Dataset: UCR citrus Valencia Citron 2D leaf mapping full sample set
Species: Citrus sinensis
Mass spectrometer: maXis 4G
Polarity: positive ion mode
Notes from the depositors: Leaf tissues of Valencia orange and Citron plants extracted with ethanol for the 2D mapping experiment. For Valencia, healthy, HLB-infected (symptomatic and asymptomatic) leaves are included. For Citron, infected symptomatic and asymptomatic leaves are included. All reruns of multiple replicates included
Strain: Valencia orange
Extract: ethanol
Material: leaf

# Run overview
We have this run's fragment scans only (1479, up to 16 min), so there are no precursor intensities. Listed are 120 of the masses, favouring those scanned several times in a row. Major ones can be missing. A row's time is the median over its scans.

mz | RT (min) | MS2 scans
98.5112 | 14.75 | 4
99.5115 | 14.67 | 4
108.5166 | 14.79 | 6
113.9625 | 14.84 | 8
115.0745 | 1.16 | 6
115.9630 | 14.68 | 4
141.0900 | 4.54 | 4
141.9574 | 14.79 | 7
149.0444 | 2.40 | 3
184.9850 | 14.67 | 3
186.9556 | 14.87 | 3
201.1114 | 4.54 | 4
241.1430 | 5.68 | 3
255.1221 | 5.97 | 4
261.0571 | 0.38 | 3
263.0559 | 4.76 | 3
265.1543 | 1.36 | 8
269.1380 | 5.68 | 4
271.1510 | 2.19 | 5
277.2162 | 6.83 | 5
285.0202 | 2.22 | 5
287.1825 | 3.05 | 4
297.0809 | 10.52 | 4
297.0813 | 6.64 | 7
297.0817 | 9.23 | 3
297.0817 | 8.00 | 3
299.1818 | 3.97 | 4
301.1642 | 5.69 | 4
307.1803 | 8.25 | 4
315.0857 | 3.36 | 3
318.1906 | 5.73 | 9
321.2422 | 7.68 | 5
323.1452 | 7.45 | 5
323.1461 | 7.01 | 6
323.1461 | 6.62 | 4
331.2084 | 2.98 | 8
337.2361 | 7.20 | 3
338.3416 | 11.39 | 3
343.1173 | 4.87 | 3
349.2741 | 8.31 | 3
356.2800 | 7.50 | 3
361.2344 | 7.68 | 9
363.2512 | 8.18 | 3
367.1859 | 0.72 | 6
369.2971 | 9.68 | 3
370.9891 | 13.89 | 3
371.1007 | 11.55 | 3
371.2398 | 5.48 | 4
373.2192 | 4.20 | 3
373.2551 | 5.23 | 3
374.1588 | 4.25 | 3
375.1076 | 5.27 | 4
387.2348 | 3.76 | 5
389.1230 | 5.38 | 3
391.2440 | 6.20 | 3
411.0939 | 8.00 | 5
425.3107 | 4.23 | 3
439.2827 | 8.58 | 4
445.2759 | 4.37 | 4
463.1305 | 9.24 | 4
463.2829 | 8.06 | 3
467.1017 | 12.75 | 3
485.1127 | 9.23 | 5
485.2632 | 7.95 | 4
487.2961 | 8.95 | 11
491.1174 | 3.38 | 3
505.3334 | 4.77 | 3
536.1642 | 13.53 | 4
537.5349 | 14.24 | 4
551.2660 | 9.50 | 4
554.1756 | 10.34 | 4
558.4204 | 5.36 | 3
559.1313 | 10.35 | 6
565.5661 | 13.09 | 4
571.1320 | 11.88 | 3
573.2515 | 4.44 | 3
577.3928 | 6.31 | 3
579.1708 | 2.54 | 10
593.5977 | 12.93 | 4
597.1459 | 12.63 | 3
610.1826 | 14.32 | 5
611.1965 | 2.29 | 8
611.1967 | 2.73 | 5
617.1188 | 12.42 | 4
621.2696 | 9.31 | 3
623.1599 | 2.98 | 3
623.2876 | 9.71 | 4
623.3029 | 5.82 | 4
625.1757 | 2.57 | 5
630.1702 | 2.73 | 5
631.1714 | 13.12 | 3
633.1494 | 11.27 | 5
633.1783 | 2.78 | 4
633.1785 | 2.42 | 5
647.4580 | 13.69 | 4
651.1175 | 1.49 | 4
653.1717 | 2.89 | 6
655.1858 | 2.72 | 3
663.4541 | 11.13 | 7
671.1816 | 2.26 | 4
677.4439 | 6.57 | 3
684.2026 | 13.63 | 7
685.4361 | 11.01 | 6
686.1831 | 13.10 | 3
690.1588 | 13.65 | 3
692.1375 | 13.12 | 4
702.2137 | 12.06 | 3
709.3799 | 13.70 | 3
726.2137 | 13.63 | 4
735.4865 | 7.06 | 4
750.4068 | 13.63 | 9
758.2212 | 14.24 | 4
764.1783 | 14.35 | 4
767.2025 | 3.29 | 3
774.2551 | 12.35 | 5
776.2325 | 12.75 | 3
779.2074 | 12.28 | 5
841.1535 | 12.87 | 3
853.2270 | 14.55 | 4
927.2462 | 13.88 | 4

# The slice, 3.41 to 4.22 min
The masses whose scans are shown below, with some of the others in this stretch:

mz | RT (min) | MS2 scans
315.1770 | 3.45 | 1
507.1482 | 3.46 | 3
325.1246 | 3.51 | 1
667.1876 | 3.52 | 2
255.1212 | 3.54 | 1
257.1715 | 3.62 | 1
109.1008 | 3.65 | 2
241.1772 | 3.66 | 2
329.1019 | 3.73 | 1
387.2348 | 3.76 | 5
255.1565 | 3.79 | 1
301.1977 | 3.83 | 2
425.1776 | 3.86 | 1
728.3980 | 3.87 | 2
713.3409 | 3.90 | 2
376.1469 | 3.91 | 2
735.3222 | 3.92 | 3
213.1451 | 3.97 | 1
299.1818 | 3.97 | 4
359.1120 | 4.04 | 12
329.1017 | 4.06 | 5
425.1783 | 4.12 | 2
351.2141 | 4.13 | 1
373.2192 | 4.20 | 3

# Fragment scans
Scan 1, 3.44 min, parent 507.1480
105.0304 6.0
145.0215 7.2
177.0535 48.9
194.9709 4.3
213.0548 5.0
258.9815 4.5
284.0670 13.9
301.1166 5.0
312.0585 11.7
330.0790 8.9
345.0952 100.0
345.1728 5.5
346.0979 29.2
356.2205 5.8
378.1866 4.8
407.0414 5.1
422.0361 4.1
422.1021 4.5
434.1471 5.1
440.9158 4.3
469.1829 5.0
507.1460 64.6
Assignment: Ion C24H27O12+, likely [M+H]+ of C24H26O12; structure open.
Annotated peaks:
- 177.0535 C10H9O3+
- 213.0548 C13H9O3+
- 345.0952 C18H17O7+ (loss of C6H10O5)
- 507.1460 C24H27O12+ precursor

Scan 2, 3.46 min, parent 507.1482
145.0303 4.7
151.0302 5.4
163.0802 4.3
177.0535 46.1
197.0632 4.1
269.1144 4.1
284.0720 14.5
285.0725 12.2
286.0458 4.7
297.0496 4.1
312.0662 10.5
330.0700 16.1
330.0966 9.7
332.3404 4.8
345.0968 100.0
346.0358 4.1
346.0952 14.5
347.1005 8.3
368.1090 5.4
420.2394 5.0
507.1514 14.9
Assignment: [M+H]+ of C24H26O12; a weak lead is COc1cc(-c2cc(=O)c3c(O)c(OC)c(OC)cc3o2)ccc1OC1OC(CO)C(O)C(O)C1O or something close to it. Likely class: Flavonoids.
Annotated peaks:
- 177.0535 C10H9O3+
- 269.1144 C17H17O3+
- 285.0725 C16H13O5+
- 345.0968 C18H17O7+ (loss of C6H10O5)
- 507.1514 C24H27O12+ precursor

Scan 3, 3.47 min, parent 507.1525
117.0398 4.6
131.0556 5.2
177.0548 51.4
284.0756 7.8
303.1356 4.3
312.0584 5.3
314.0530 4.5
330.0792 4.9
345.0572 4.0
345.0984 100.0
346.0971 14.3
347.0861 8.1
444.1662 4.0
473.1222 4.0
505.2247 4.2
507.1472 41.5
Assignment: Best ion formula, uncertain: C24H27O12+.
Annotated peaks:
- 177.0548 C10H9O3+
- 303.1356 C21H19O2+
- 345.0572 C17H13O8+ (loss of C7H14O4)
- 345.0984 C18H17O7+ (loss of C6H10O5)
- 507.1472 C24H27O12+ precursor

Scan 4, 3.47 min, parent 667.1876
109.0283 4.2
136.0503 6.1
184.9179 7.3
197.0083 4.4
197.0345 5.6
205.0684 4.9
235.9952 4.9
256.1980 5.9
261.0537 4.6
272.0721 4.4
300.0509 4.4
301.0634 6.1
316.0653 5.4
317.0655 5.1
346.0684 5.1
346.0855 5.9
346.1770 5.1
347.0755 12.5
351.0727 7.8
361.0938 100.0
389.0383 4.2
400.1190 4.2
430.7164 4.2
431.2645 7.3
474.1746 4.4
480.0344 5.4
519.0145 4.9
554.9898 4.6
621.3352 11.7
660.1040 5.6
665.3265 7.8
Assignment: Best ion formula, uncertain: C30H35O17+.
Annotated peaks:
- 109.0283 C6H5O2+
- 197.0083 C8H5O6+
- 205.0684 C8H13O6+
- 261.0537 C17H9O3+
- 317.0655 C16H13O7+
- 347.0755 C17H15O8+
- 351.0727 C16H15O9+
Chance of each structure for C30H34O17 [M+H]+:
- COc1cc(-c2cc(=O)c3c(O)c(OC)c(OC(=O)CC(C)(O)CC(=O)O)c(OC)c3o2)ccc1OC1OC(CO)C(O)C(O)C1O (14%)
- Sudachiin C, COc1cc(-c2cc(=O)c3c(O)c(OC)c(OC4OC(COC(=O)CC(C)(O)COC=O)C(O)C(O)C4O)c(OC)c3o2)ccc1O (10%)
- Sudachiin B, COc1cc(-c2cc(=O)c3c(O)c(OC)c(O)c(OC)c3o2)ccc1OC1OC(COC(=O)CC(C)(O)COC=O)C(O)C(O)C1O (5%)
- not listed (71%)

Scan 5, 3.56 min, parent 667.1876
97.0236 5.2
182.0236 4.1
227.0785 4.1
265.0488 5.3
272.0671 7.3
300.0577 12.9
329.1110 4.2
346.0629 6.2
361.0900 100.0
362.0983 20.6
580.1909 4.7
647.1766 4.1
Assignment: Ion C30H35O17+, likely [M+H]+ of C30H34O17; structure open. Likely class: Flavonoids.
Annotated peaks:
- 265.0488 C16H9O4+
- 361.0900 C18H17O8+
Chance of each structure for C30H34O17 [M+H]+:
- COc1cc(-c2cc(=O)c3c(O)c(OC)c(OC4OC(COC(=O)CC(C)(O)CC(=O)O)C(O)C(O)C4O)c(OC)c3o2)ccc1O (13%)
- COc1cc(-c2cc(=O)c3c(O)c(OC)c(O)c(OC)c3o2)ccc1OC1OC(COC(=O)CC(C)(O)CC(=O)O)C(O)C(O)C1O (9%)
- COc1cc(-c2cc(=O)c3c(O)c(OC)c(OC4OC(COC(=O)CC(C)(O)CC(=O)O)C(O)C(O)C4O)cc3o2)cc(OC)c1O (in silico) (7%)
- not listed (71%)

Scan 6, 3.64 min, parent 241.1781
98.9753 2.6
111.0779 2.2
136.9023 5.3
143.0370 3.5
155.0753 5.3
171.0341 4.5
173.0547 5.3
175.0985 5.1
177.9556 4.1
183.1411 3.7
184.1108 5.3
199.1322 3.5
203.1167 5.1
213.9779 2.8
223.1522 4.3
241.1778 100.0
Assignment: The ion is C12H26NaO3+. Another ion of the same compound would help confirm this.

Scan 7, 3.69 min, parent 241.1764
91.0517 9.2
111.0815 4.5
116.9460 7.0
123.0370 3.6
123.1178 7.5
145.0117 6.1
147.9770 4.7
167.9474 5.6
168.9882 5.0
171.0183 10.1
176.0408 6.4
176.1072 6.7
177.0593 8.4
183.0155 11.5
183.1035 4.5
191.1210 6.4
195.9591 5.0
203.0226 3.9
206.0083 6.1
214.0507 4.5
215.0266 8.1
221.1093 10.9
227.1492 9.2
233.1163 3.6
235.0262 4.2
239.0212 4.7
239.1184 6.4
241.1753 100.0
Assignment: The ion is C12H26NaO3+. Another ion of the same compound would help confirm this.

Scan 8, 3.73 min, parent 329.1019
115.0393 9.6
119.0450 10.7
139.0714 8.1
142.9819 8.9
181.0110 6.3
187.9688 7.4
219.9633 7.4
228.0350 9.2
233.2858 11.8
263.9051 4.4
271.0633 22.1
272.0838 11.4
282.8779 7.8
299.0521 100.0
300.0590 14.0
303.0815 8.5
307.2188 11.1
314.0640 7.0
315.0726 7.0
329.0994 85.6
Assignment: Best ion formula, uncertain: C18H17O6+.
Annotated peaks:
- 115.0393 C5H7O3+
- 299.0521 C16H11O6+ (loss of C2H6)
- 329.0994 C18H17O6+ precursor
Chance of each structure for C18H16O6 [M+H]+:
- 2-(2-hydroxyphenyl)-5,6,8-trimethoxychromen-4-one, COc1cc(OC)c2oc(-c3ccccc3O)cc(=O)c2c1OC (18%)
- not listed (82%)

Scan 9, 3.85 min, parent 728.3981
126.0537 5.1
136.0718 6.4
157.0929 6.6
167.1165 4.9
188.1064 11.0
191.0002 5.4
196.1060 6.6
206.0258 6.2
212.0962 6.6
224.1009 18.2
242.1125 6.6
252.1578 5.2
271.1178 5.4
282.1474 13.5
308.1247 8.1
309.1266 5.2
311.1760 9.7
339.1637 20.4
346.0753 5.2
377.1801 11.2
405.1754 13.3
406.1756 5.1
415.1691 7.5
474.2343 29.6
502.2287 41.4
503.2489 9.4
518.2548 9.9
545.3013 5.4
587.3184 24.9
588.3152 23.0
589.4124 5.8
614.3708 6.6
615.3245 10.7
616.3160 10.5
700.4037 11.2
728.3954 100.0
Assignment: Best ion formula, uncertain: C36H54N7O9+. Likely class: Carboxylic acids and derivatives.
Annotated peaks:
- 126.0537 C6H8NO2+
- 136.0718 C3H10N3O3+
- 167.1165 C9H15N2O+
- 188.1064 C12H14NO+
- 405.1754 C19H25N4O6+
- 406.1756 C23H24N3O4+
- 502.2287 C24H32N5O7+
- 545.3013 C33H41N2O5+ (loss of C3H13N5O4)
- 700.4037 C35H54N7O8+ (loss of CO)
- 728.3954 C36H54N7O9+ precursor
Chance of each structure for C36H53N7O9 [M+H]+:
- CC(C)CC1NC(=O)C(Cc2ccc(O)cc2)NC(=O)CNC(=O)C(CO)NC(=O)C2CCCN2C(=O)C2CCCN2C(=O)C(CC(C)C)NC1=O (21%)
- Citrusin III, CC(C)CC1NC(=O)C2CCCN2C(=O)C(CO)NC(=O)CNC(=O)C(Cc2ccc(O)cc2)NC(=O)C2CCCN2C(=O)C(CC(C)C)NC1=O (6%)
- not listed (73%)

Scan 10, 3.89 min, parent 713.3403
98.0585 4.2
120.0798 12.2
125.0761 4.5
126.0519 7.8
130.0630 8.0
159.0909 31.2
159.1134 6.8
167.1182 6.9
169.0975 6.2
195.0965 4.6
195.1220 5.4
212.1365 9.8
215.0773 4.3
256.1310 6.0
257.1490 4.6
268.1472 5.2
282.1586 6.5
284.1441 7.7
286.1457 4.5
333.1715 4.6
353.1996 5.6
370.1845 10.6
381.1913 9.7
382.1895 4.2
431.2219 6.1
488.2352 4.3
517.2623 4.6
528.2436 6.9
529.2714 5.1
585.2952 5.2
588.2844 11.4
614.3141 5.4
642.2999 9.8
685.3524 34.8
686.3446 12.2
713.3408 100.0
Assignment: Ion C37H45N8O7+, likely [M+H]+ of C37H44N8O7; structure open. Likely class: Carboxylic acids and derivatives. A better scan would help confirm this.
Annotated peaks:
- 120.0798 C8H10N+
- 159.0909 C10H11N2+
- 159.1134 C7H15N2O2+
- 167.1182 C9H15N2O+
- 169.0975 C8H13N2O2+
- 195.0965 C6H15N2O5+
- 212.1365 C5H18N5O4+
- 282.1586 C17H20N3O+
- 642.2999 C34H40N7O6+ (loss of C3H5NO)
- 713.3408 C37H45N8O7+ precursor
Chance of each structure for C37H44N8O7 [M+H]+:
- CC1NC(=O)CNC(=O)CNC(=O)C(Cc2ccccc2)NC(=O)C(Cc2c[nH]c3ccccc23)NC(=O)C2CCCN2C(=O)C2CCCN2C1=O (in silico) (19%)
- not listed (81%)

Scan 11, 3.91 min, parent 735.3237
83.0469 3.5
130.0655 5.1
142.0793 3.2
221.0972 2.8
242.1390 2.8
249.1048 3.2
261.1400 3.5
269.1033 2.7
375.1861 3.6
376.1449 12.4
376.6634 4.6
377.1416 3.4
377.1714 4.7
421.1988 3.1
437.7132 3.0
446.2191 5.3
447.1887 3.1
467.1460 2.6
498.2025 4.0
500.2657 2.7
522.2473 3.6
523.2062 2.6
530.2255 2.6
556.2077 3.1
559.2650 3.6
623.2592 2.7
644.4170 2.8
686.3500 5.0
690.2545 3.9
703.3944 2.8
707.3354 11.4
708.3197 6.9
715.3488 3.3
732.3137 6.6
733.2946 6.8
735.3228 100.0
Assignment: Comes out with scan 10, and together they fit one molecule, C37H44N8O7, as [M+H]+ there and [M+Na]+ here. The ion is then C37H44N8NaO7+.
Annotated peaks:
- 83.0469 C3H8NaO+
- 130.0655 C9H8N+
- 735.3228 C37H44N8NaO7+ precursor

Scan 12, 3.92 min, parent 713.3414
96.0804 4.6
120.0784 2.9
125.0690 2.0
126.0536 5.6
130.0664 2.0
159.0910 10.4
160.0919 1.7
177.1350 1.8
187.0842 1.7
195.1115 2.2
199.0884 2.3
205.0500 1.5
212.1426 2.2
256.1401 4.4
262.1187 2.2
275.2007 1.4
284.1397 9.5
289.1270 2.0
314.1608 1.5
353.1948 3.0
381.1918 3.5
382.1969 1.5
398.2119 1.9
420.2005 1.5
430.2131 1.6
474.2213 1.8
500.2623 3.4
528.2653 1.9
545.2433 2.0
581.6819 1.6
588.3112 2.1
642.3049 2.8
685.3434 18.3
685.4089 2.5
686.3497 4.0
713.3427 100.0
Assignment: Best ion formula, uncertain: C37H45N8O7+. A better scan would help confirm this.
Annotated peaks:
- 96.0804 C6H10N+
- 126.0536 C6H8NO2+
- 159.0910 C10H11N2+
- 177.1350 C6H17N4O2+
- 195.1115 C10H15N2O2+
- 212.1426 C15H18N+
- 262.1187 C13H16N3O3+
- 275.2007 C18H27O2+
- 284.1397 C16H18N3O2+
- 642.3049 C34H40N7O6+ (loss of C3H5NO)
- 685.3434 C36H45N8O6+ (loss of CO)
- 713.3427 C37H45N8O7+ precursor

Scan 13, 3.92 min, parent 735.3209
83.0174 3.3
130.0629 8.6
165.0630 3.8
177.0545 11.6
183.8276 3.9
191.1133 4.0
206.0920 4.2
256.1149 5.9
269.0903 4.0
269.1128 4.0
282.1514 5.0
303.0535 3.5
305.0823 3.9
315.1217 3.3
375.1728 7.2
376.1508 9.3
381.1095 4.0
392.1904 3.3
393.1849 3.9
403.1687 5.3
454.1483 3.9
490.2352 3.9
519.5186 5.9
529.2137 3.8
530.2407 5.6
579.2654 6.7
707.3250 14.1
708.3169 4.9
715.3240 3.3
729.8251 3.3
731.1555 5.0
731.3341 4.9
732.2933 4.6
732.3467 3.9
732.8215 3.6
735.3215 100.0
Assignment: Appears at about the same time as scan 10, and the two masses fit one molecule, C37H44N8O7, as [M+H]+ there and [M+Na]+ here. That would make the ion C37H44N8NaO7+.
Annotated peaks:
- 130.0629 C7H9NNa+
- 177.0545 C10H9O3+
- 707.3250 C36H44N8NaO6+ (loss of CO)
- 735.3215 C37H44N8NaO7+ precursor

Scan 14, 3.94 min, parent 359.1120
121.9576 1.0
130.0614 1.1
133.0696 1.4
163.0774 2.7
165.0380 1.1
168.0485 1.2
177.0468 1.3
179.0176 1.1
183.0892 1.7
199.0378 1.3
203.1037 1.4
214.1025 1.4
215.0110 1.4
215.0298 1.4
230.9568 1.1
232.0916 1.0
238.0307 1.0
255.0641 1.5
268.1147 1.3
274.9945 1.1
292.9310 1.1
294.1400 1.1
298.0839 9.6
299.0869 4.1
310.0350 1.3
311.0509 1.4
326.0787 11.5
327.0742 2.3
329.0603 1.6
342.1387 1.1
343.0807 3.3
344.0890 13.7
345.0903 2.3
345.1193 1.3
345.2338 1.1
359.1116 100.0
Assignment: Ion C19H19O7+, likely [M+H]+ of C19H18O7; structure open. Likely class: Flavonoids.
Annotated peaks:
- 165.0380 C5H9O6+ (loss of C14H10O)
- 179.0176 C5H7O7+ (loss of C14H12)
- 199.0378 C12H7O3+ (loss of C7H12O4)
- 255.0641 C15H11O4+ (loss of C4H8O3)
- 343.0807 C18H15O7+ (loss of CH4)
- 359.1116 C19H19O7+ precursor

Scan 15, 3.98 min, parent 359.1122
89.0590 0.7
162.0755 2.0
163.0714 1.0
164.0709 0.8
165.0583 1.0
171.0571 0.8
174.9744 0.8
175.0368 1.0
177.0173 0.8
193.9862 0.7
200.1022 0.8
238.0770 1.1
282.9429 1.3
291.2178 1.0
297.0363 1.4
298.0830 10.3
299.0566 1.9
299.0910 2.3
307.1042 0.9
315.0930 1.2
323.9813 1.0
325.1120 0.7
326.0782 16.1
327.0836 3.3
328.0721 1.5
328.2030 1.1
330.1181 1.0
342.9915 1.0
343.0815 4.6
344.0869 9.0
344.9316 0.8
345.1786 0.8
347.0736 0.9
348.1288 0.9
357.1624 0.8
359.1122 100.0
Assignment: Ion C19H19O7+, likely [M+H]+ of C19H18O7; structure open. Likely class: Flavonoids.
Annotated peaks:
- 89.0590 C4H9O2+
- 177.0173 C9H5O4+ (loss of C10H14O3)
- 297.0363 C16H9O6+
- 299.0566 C16H11O6+ (loss of C3H8O)
- 299.0910 C17H15O5+ (loss of C2H4O2)
- 343.0815 C18H15O7+ (loss of CH4)
- 359.1122 C19H19O7+ precursor
Chance of each structure for C19H18O7 [M+H]+:
- COc1cc(OC)c2c(=O)c(O)c(-c3ccc(OC)c(OC)c3)oc2c1 (25%)
- COc1cc(OC)c2c(=O)c(O)c(-c3cccc(OC)c3OC)oc2c1 (14%)
- COc1cc(OC)cc(-c2oc3cc(OC)cc(OC)c3c(=O)c2O)c1 (8%)
- COc1cc(OC)c2oc(-c3ccc(OC)c(OC)c3)c(O)c(=O)c2c1 (6%)
- 3-hydroxy-7-methoxy-2-(2,4,5-trimethoxyphenyl)chromen-4-one, COc1ccc2c(=O)c(O)c(-c3cc(OC)c(OC)cc3OC)oc2c1 (3%)
- not listed (44%)

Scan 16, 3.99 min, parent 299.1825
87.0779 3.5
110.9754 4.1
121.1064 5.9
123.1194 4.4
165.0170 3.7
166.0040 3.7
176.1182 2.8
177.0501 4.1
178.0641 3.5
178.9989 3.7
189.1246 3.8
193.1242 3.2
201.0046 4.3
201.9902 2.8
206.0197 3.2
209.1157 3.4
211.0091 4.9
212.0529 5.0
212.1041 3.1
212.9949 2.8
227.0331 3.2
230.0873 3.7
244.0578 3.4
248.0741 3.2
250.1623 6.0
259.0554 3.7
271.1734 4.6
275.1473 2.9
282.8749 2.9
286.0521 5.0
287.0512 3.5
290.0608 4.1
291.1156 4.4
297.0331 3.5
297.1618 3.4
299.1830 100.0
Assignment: Best ion formula, uncertain: C16H27O5+. A better scan would help confirm this.

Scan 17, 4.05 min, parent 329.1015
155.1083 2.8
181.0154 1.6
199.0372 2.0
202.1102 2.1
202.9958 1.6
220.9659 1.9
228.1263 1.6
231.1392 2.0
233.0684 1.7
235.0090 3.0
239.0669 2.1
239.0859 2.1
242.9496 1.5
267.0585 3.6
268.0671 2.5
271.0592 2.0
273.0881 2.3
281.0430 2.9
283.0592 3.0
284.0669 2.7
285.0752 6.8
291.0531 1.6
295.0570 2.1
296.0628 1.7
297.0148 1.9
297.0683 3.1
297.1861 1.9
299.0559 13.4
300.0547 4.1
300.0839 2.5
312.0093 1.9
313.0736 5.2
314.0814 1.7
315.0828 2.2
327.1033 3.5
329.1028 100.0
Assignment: Ion C18H17O6+, likely [M+H]+ of C18H16O6; structure open.

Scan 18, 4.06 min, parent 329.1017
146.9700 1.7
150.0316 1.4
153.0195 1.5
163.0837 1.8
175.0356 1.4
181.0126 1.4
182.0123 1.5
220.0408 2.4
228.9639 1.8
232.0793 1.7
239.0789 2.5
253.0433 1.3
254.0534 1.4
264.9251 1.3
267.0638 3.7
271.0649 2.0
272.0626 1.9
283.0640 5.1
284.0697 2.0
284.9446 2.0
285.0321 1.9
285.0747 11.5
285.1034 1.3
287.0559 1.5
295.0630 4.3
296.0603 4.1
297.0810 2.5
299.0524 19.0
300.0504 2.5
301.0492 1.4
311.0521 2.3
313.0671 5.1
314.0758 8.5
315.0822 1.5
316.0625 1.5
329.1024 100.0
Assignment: Ion C18H17O6+, likely [M+H]+ of C18H16O6; structure open. Likely class: Flavonoids.
Annotated peaks:
- 181.0126 C8H5O5+ (loss of C10H12O)
- 267.0638 C16H11O4+ (loss of C2H6O2)
- 285.0747 C16H13O5+ (loss of C2H4O)
- 287.0559 C15H11O6+ (loss of C3H6)
- 299.0524 C16H11O6+ (loss of C2H6)
- 313.0671 C17H13O6+ (loss of CH4)
- 329.1024 C18H17O6+ precursor
Chance of each structure for C18H16O6 [M+H]+:
- 7-Hydroxy-2',4',5'-trimethoxyisoflavone, COc1cc(OC)c(-c2coc3cc(O)ccc3c2=O)cc1OC (5%)
- 4'-Hydroxy-5,6,7-trimethoxyflavone, COc1cc2oc(-c3ccc(O)cc3)cc(=O)c2c(OC)c1OC (5%)
- 2-(2-hydroxyphenyl)-5,6,7-trimethoxychromen-4-one, COc1cc2oc(-c3ccccc3O)cc(=O)c2c(OC)c1OC (4%)
- not listed (86%)

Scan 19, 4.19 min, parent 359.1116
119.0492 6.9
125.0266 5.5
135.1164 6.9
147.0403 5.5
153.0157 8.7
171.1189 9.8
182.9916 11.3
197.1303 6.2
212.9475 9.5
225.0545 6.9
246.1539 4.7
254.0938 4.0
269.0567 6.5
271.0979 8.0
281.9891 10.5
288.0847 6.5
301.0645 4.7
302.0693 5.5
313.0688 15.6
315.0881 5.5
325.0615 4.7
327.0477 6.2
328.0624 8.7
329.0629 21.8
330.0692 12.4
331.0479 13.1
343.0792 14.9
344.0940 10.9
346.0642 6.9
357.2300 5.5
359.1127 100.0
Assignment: Best ion formula, uncertain: C19H19O7+.

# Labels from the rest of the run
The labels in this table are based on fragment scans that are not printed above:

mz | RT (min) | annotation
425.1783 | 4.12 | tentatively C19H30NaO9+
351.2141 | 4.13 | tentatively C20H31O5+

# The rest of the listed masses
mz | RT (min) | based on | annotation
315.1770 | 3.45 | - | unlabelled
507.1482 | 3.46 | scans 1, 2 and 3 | tentatively COc1cc(-c2cc(=O)c3c(O)c(OC)c(OC)cc3o2)ccc1OC1OC(CO)C(O)C(O)C1O or an isomer, C24H26O12 [M+H]+
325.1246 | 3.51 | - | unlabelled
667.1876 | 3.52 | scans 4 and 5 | probably C30H34O17 [M+H]+
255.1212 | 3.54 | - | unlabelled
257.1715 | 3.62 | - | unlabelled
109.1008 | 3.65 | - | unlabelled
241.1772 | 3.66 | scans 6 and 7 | probably C12H26NaO3+
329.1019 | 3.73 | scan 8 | tentatively C18H17O6+
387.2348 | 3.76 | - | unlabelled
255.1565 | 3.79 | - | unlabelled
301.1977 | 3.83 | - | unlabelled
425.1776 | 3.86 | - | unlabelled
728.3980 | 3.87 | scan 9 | tentatively C36H54N7O9+
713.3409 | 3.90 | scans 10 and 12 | probably C37H44N8O7 [M+H]+
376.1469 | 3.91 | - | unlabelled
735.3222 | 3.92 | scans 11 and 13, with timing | probably [M+Na]+ of the molecule that gives 713.3409 (C37H44N8O7)
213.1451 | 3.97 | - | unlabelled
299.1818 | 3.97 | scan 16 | tentatively C16H27O5+
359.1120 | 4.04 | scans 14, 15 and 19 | probably C19H18O7 [M+H]+
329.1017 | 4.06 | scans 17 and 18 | probably C18H16O6 [M+H]+
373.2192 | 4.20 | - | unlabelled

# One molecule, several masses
- At 3.90 min, 2 masses probably come from one molecule, C37H44N8O7: 713.3409 [M+H]+ and 735.3222 [M+Na]+.